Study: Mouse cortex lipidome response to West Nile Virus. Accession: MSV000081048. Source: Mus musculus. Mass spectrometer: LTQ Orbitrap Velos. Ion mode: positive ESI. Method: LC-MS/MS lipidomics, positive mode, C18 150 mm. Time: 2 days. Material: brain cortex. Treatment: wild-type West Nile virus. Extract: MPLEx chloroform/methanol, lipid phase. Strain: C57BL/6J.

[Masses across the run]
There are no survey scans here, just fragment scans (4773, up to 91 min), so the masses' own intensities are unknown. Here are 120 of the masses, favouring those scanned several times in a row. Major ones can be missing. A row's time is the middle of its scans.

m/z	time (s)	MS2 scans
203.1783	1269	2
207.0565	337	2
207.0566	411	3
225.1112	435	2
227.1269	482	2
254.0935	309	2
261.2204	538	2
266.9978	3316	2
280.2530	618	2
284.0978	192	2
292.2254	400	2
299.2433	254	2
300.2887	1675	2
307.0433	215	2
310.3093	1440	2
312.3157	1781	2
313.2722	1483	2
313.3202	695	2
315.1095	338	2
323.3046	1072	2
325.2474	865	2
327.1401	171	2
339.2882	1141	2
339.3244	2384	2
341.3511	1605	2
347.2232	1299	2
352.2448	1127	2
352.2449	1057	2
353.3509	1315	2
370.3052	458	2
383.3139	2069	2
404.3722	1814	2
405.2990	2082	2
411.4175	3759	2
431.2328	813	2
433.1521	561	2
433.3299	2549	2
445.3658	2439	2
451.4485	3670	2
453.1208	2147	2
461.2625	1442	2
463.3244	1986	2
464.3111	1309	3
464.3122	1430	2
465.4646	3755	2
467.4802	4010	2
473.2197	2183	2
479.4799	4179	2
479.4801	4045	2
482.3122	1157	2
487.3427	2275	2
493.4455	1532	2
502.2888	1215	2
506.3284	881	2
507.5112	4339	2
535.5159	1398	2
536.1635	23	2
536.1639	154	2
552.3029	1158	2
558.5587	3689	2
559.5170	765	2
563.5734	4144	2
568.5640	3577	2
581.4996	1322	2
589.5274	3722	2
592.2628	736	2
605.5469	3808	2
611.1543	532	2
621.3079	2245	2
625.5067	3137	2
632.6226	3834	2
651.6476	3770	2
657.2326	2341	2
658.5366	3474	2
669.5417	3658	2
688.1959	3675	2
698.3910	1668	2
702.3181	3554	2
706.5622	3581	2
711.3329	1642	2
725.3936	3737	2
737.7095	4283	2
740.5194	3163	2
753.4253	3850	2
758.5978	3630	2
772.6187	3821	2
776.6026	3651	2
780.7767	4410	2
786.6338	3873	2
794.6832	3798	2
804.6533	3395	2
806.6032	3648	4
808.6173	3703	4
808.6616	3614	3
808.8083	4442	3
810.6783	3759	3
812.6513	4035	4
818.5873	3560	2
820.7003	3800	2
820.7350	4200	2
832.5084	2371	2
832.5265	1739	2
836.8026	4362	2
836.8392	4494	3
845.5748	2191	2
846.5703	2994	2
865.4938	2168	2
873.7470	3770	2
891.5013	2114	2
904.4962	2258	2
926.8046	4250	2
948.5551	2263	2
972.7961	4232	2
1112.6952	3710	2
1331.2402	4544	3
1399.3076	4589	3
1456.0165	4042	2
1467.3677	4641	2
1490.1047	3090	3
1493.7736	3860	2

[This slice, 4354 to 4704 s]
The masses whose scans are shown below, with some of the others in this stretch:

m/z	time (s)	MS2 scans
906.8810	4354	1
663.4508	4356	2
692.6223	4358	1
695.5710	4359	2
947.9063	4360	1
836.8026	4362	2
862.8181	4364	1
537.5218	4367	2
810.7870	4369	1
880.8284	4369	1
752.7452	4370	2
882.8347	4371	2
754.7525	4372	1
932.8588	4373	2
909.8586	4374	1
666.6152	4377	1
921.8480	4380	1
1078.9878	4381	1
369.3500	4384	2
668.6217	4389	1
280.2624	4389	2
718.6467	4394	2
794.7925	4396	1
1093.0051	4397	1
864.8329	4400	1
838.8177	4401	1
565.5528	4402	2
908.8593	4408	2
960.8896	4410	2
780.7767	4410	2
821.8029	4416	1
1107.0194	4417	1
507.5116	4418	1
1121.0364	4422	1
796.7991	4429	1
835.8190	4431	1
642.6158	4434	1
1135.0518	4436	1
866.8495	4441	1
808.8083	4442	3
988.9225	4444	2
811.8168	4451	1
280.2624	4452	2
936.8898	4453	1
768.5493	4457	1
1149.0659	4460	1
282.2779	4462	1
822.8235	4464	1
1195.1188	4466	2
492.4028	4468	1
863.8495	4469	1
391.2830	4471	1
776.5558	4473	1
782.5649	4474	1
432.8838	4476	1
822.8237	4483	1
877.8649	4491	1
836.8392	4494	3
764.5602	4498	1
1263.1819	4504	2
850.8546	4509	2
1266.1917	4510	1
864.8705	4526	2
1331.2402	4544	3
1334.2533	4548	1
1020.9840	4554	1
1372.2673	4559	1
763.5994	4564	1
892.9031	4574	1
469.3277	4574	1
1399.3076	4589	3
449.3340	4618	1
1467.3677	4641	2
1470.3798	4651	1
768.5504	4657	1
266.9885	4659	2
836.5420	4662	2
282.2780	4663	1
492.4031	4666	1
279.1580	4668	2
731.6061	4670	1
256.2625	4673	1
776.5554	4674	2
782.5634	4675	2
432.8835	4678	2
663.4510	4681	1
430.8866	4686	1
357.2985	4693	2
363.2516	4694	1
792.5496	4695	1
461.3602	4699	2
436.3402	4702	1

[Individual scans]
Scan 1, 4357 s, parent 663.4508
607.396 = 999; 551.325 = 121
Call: Ion formula C42H64O4P+; adduct and structure open. This scan alone may not settle the call.

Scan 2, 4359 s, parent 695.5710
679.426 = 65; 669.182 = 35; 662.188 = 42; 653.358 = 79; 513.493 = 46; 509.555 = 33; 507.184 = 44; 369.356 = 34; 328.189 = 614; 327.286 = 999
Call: Ion formula C47H76NaO2+; adduct and structure open. This scan alone may not settle the call. Some main peaks are unassigned, so the spectrum may be mixed.

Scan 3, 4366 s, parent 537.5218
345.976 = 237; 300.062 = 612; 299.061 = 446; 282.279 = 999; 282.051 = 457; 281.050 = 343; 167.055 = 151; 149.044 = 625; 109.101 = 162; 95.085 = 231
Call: Fragments with one fitting formula: 109.101 C8H13+, 95.085 C7H11+.

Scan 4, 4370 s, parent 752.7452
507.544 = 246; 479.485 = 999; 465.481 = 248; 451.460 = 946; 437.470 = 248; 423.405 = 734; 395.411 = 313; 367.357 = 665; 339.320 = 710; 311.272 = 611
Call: Best ion formula, uncertain: C48H98NO4+. This scan alone may not settle the call.

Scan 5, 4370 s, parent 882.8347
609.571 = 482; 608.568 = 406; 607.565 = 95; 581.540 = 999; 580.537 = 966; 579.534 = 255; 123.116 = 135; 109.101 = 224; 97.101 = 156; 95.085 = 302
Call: Best ion formula, uncertain: C55H110NO6+. What was isolated is the M+2 isotope of that ion.

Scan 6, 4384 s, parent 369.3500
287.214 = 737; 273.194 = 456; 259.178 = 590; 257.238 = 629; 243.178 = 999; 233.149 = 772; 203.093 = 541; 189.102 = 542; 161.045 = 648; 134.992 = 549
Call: Ion formula C27H45+; adduct and structure open. This scan alone may not settle the call. Some main peaks are unassigned, so the spectrum may be mixed.

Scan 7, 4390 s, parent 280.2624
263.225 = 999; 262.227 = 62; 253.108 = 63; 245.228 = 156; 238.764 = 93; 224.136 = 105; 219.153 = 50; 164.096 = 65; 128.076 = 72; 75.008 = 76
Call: Best ion formula, uncertain: C18H34NO+.

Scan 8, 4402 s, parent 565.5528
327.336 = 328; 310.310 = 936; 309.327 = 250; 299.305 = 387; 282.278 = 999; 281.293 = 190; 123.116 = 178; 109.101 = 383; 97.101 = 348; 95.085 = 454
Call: Best ion formula, uncertain: C37H73O3+. This scan alone may not settle the call.

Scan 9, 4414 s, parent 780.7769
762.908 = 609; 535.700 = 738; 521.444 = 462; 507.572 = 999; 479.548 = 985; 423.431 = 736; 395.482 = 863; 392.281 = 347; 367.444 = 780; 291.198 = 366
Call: Best ion formula, uncertain: C50H102NO4+. This scan alone may not settle the call. Some main peaks are unassigned, so the spectrum may be mixed.

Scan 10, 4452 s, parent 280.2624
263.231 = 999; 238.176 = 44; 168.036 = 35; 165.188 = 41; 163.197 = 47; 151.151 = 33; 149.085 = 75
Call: Ion formula C18H34NO+; adduct and structure open. This scan alone may not settle the call. Some main peaks are unassigned, so the spectrum may be mixed.

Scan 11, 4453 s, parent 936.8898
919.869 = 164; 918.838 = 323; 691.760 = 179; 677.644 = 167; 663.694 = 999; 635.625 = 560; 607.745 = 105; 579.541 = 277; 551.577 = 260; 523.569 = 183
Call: Best ion formula, uncertain: C59H118NO6+.

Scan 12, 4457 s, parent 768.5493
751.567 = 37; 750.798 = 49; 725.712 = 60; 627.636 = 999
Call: Best ion formula, uncertain: C43H79NO8P+. Some main peaks are unassigned, so the spectrum may be mixed.

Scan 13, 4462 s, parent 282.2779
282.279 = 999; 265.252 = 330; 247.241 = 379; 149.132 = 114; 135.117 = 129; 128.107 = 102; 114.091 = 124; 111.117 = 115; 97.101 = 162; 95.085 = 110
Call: A weak lead: FA 18:1 amide, C18H35NO, [M+H]+. (p = 0.53).
Assigned peaks:
  m/z 282.279 C18H36NO+ precursor
  m/z 265.252 C18H33O+ loss of NH3
  m/z 247.241 C18H31+ loss of H2O + NH3
  m/z 149.132 C11H17+
  m/z 135.117 C10H15+
  m/z 128.107 C7H14NO+
  m/z 114.091 C6H12NO+
  m/z 111.117 C8H15+
  m/z 97.101 C7H13+
  m/z 95.085 C7H11+

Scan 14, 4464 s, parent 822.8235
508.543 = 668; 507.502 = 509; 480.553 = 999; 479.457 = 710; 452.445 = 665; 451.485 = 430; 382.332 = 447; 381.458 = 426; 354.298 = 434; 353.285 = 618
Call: Best ion formula, uncertain: C53H108NO4+.

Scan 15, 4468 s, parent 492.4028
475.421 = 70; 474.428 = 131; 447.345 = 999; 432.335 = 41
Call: Neutral losses: C2H7N to 447.345. Ranked ion formulas (unconfirmed): C30H54NO4+ 0.38.

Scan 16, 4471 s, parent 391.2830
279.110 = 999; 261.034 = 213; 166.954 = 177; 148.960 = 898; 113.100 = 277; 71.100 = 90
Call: Best ion formula, uncertain: C24H39O4+. This scan alone may not settle the call. Some main peaks are unassigned, so the spectrum may be mixed.

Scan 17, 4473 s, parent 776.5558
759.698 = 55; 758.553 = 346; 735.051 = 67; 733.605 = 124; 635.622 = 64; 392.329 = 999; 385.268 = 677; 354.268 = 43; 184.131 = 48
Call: Best ion formula, uncertain: C45H79NO7P+. This scan alone may not settle the call.

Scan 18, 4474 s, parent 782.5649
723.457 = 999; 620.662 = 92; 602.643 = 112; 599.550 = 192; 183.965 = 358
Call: Best ion formula, uncertain: C44H81NO8P+. Some main peaks are unassigned, so the spectrum may be mixed.

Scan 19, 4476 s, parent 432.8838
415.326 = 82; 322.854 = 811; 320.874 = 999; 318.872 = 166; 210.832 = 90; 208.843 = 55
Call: Reads as inorganic or metal-containing ion. (p = 0.80)

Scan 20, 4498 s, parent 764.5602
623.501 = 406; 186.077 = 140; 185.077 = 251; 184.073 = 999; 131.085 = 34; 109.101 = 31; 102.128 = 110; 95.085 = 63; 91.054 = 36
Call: Fragments with one fitting formula: 102.128 C6H16N+, 95.085 C7H11+.

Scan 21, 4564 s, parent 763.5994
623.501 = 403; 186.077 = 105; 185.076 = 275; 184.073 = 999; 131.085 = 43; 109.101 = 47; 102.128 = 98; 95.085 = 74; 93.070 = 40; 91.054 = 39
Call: Fragments with one fitting formula: 102.128 C6H16N+, 95.085 C7H11+.

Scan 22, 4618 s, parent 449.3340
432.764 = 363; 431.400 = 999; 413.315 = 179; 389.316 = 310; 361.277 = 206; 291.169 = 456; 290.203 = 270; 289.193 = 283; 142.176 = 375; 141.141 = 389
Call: Neutral losses: 2 H2O to 413.315.

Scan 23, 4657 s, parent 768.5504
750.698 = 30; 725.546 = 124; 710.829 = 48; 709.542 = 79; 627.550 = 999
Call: Best ion formula, uncertain: C43H79NO8P+. This scan alone may not settle the call. (p = 0.68).
Assigned peaks:
  m/z 725.546 C42H78O7P+ loss of HNCO

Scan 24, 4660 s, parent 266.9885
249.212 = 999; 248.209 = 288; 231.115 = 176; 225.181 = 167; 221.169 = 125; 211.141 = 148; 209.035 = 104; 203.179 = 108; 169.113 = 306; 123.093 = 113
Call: Reads as inorganic or metal-containing ion. This scan alone may not settle the call. (p = 0.78)

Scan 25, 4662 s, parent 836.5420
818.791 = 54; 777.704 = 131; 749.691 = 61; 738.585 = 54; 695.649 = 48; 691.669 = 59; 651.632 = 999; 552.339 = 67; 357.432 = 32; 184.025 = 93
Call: Best ion formula, uncertain: C46H79NO10P+. This scan alone may not settle the call.

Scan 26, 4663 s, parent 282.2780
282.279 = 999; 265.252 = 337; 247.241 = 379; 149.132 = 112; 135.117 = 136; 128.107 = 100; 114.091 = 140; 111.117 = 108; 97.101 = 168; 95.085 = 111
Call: A weak lead: FA 18:1 amide, C18H35NO, [M+H]+. (p = 0.53).
Assigned peaks:
  m/z 282.279 C18H36NO+ precursor
  m/z 265.252 C18H33O+ loss of NH3
  m/z 247.241 C18H31+ loss of H2O + NH3
  m/z 149.132 C11H17+
  m/z 135.117 C10H15+
  m/z 128.107 C7H14NO+
  m/z 114.091 C6H12NO+
  m/z 111.117 C8H15+
  m/z 97.101 C7H13+
  m/z 95.085 C7H11+

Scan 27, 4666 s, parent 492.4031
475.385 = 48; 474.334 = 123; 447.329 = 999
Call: Best ion formula, uncertain: C30H54NO4+. This scan alone may not settle the call. Some main peaks are unassigned, so the spectrum may be mixed.

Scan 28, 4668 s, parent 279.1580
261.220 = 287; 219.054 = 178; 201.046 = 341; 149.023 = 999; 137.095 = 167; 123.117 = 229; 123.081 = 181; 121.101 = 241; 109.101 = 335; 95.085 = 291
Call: C16H23O4+; most likely C16H22O4 as [M+H]+. No structure assigned. (p = 0.95).
Assigned peaks:
  m/z 149.023 C8H5O3+
  m/z 137.095 C9H13O+
  m/z 123.117 C9H15+
  m/z 123.081 C8H11O+
  m/z 121.101 C9H13+
  m/z 109.101 C8H13+
  m/z 95.085 C7H11+

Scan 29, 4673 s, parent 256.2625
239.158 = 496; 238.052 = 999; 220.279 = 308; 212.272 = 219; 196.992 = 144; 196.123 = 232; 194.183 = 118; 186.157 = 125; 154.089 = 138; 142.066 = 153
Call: Best ion formula, uncertain: C16H34NO+.

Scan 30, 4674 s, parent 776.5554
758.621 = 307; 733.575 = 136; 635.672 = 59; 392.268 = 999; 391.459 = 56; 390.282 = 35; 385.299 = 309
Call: Ion formula C45H79NO7P+; adduct and structure open. This scan alone may not settle the call. (p = 0.95)

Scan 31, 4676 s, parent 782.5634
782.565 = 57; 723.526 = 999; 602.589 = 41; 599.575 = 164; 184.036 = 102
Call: Likely the lipid PC 34:1 (C42H82NO8P, [M+Na]+). This scan alone may not settle the call. (p = 0.90).
Assigned peaks:
  m/z 782.565 C42H82NNaO8P+ precursor
  m/z 723.526 C40H77NaO7P+ loss of C2H5NO

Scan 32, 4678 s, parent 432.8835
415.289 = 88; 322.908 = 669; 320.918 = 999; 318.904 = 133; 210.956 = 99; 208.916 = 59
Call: Reads as inorganic or metal-containing ion. (p = 0.80)

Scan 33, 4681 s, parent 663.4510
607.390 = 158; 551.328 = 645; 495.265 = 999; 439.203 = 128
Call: [M+H]+ of C42H63O4P, probably Tris(2,4-di-tert-butylphenyl)phosphate, CC(C)(C)c1ccc(OP(=O)(Oc2ccc(C(C)(C)C)cc2C(C)(C)C)Oc2ccc(C(C)(C)C)cc2C(C)(C)C)c(C(C)(C)C)c1. (p = 0.80). Likely class: Organic phosphoric acids and derivatives.
Ranked candidates for C42H63O4P [M+H]+:
  Tris(2,4-di-tert-butylphenyl)phosphate, CC(C)(C)c1ccc(OP(=O)(Oc2ccc(C(C)(C)C)cc2C(C)(C)C)Oc2ccc(C(C)(C)C)cc2C(C)(C)C)c(C(C)(C)C)c1, p=80%
  tris(3,5-ditert-butylphenyl) phosphate, CC(C)(C)c1cc(OP(=O)(Oc2cc(C(C)(C)C)cc(C(C)(C)C)c2)Oc2cc(C(C)(C)C)cc(C(C)(C)C)c2)cc(C(C)(C)C)c1, p=4%
  other, p=16%
Assigned peaks:
  m/z 607.390 C38H56O4P+ loss of C4H8
  m/z 551.328 C34H48O4P+
  m/z 495.265 C30H40O4P+
  m/z 439.203 C26H32O4P+

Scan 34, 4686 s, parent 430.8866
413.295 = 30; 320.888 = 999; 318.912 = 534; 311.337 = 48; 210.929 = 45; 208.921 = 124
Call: Ranked ion formulas (unconfirmed): C8H9BrNaO12S+ 0.71. If right, neutral C8H9BrO12S, [M+Na]+. Assuming C8H9BrNaO12S+: fragment formulas: 318.912 C6H8BrO8S+, 208.921 C6H3BrNaO2+.

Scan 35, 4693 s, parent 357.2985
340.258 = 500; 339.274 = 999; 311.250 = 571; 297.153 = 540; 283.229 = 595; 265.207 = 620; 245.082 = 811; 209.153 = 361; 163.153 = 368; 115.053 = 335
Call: Ion formula C21H41O4+; adduct and structure open. This scan alone may not settle the call. Some main peaks are unassigned, so the spectrum may be mixed.

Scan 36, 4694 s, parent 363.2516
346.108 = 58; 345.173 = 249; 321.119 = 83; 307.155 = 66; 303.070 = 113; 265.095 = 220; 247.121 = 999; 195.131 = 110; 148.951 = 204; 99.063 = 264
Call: Ion formula C22H35O4+; adduct and structure open. This scan alone may not settle the call. Some main peaks are unassigned, so the spectrum may be mixed.

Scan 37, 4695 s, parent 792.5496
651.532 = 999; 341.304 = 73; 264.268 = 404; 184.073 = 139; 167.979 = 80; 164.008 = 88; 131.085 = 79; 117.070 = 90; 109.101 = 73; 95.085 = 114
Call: Ion formula C45H79NO8P+; adduct and structure open.

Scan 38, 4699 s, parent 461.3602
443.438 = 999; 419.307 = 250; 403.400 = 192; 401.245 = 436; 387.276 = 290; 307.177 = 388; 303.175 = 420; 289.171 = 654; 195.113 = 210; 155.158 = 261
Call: Best ion formula, uncertain: C29H49O4+. This scan alone may not settle the call. Some main peaks are unassigned, so the spectrum may be mixed.

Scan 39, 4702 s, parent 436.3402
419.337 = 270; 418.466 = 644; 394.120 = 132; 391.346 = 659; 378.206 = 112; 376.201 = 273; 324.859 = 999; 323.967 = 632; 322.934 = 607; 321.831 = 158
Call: Best ion formula, uncertain: C26H46NO4+. Some main peaks are unassigned, so the spectrum may be mixed.

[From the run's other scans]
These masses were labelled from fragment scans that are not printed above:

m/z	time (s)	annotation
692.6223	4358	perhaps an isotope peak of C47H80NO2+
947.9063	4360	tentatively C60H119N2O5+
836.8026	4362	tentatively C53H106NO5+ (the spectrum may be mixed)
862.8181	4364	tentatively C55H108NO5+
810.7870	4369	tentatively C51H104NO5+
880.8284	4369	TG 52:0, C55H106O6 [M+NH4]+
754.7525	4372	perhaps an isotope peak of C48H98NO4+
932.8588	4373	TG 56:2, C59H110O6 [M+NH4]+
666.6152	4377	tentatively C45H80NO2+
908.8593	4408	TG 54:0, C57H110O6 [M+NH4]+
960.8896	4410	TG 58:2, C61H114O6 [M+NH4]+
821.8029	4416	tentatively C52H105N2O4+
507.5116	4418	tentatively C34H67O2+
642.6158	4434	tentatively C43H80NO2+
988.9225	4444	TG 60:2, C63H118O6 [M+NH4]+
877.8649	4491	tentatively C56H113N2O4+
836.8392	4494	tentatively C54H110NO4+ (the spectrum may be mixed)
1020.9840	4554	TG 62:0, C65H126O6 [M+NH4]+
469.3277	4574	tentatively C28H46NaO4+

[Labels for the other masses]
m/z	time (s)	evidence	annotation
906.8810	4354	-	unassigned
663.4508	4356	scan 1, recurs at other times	probably C42H64O4P+ (perhaps background, or a peak's tail)
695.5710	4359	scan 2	probably C47H76NaO2+ (the spectrum may be mixed)
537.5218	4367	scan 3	unassigned
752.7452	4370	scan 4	tentatively C48H98NO4+
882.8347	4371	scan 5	perhaps an isotope peak of C55H110NO6+
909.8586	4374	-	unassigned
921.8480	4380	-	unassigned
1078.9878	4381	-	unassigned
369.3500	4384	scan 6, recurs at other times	probably C27H45+ (the spectrum may be mixed) (perhaps background, or a peak's tail)
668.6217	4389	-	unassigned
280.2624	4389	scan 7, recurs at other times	tentatively C18H34NO+ (perhaps background, or a peak's tail)
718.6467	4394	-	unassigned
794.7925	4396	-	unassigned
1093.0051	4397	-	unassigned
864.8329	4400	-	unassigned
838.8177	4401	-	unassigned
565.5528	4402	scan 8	tentatively C37H73O3+
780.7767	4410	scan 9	tentatively C50H102NO4+ (the spectrum may be mixed)
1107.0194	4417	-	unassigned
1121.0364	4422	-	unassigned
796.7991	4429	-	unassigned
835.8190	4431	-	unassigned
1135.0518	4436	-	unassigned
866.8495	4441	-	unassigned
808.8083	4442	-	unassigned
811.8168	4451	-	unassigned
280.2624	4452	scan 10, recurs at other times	probably C18H34NO+ (the spectrum may be mixed) (perhaps background, or a peak's tail)
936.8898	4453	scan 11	tentatively C59H118NO6+
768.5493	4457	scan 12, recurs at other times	tentatively C43H79NO8P+ (the spectrum may be mixed) (perhaps background, or a peak's tail)
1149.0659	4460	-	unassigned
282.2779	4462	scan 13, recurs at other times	tentatively FA 18:1 amide, C18H35NO [M+H]+, usually a lab contaminant (perhaps background, or a peak's tail)
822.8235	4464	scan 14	tentatively C53H108NO4+
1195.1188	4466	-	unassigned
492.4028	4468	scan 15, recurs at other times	unassigned (perhaps background, or a peak's tail)
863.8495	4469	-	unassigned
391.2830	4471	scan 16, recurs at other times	tentatively C24H39O4+ (the spectrum may be mixed) (perhaps background, or a peak's tail)
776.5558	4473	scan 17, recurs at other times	tentatively C45H79NO7P+ (perhaps background, or a peak's tail)
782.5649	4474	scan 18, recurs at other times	tentatively C44H81NO8P+ (the spectrum may be mixed) (perhaps background, or a peak's tail)
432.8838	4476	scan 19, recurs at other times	probably an inorganic or metal-containing ion (perhaps background, or a peak's tail)
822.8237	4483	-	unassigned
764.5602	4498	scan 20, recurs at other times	unassigned (perhaps background, or a peak's tail)
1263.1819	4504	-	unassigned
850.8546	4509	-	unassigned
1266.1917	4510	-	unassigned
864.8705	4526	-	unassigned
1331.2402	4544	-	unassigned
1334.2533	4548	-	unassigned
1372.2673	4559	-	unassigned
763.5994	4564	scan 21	unassigned
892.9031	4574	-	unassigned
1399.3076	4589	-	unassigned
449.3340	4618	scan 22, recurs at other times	unassigned (perhaps background, or a peak's tail)
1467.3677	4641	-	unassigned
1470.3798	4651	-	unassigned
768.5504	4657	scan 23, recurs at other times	tentatively C43H79NO8P+ (perhaps background, or a peak's tail)
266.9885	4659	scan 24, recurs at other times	probably an inorganic or metal-containing ion (perhaps background, or a peak's tail)
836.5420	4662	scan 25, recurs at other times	tentatively C46H79NO10P+ (perhaps background, or a peak's tail)
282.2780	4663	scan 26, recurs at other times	tentatively FA 18:1 amide, C18H35NO [M+H]+, usually a lab contaminant (perhaps background, or a peak's tail)
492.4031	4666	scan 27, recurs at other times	tentatively C30H54NO4+ (the spectrum may be mixed) (perhaps background, or a peak's tail)
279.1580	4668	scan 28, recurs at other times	probably C16H22O4 [M+H]+ (perhaps background, or a peak's tail)
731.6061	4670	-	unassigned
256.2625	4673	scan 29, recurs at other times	tentatively C16H34NO+ (perhaps background, or a peak's tail)
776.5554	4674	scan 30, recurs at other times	probably C45H79NO7P+ (perhaps background, or a peak's tail)
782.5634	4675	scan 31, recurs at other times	likely PC 34:1, C42H82NO8P [M+Na]+ (perhaps background, or a peak's tail)
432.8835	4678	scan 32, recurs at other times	probably an inorganic or metal-containing ion (perhaps background, or a peak's tail)
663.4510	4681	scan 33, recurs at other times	likely Tris(2,4-di-tert-butylphenyl)phosphate, C42H63O4P [M+H]+, usually a lab contaminant (perhaps background, or a peak's tail)
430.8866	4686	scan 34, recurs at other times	unassigned (perhaps background, or a peak's tail)
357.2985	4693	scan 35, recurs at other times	probably C21H41O4+ (the spectrum may be mixed) (perhaps background, or a peak's tail)
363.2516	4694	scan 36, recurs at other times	probably C22H35O4+ (the spectrum may be mixed) (perhaps background, or a peak's tail)
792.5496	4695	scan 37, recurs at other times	probably C45H79NO8P+ (perhaps background, or a peak's tail)
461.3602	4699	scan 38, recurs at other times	tentatively C29H49O4+ (the spectrum may be mixed) (perhaps background, or a peak's tail)
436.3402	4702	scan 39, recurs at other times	tentatively C26H46NO4+ (the spectrum may be mixed) (perhaps background, or a peak's tail)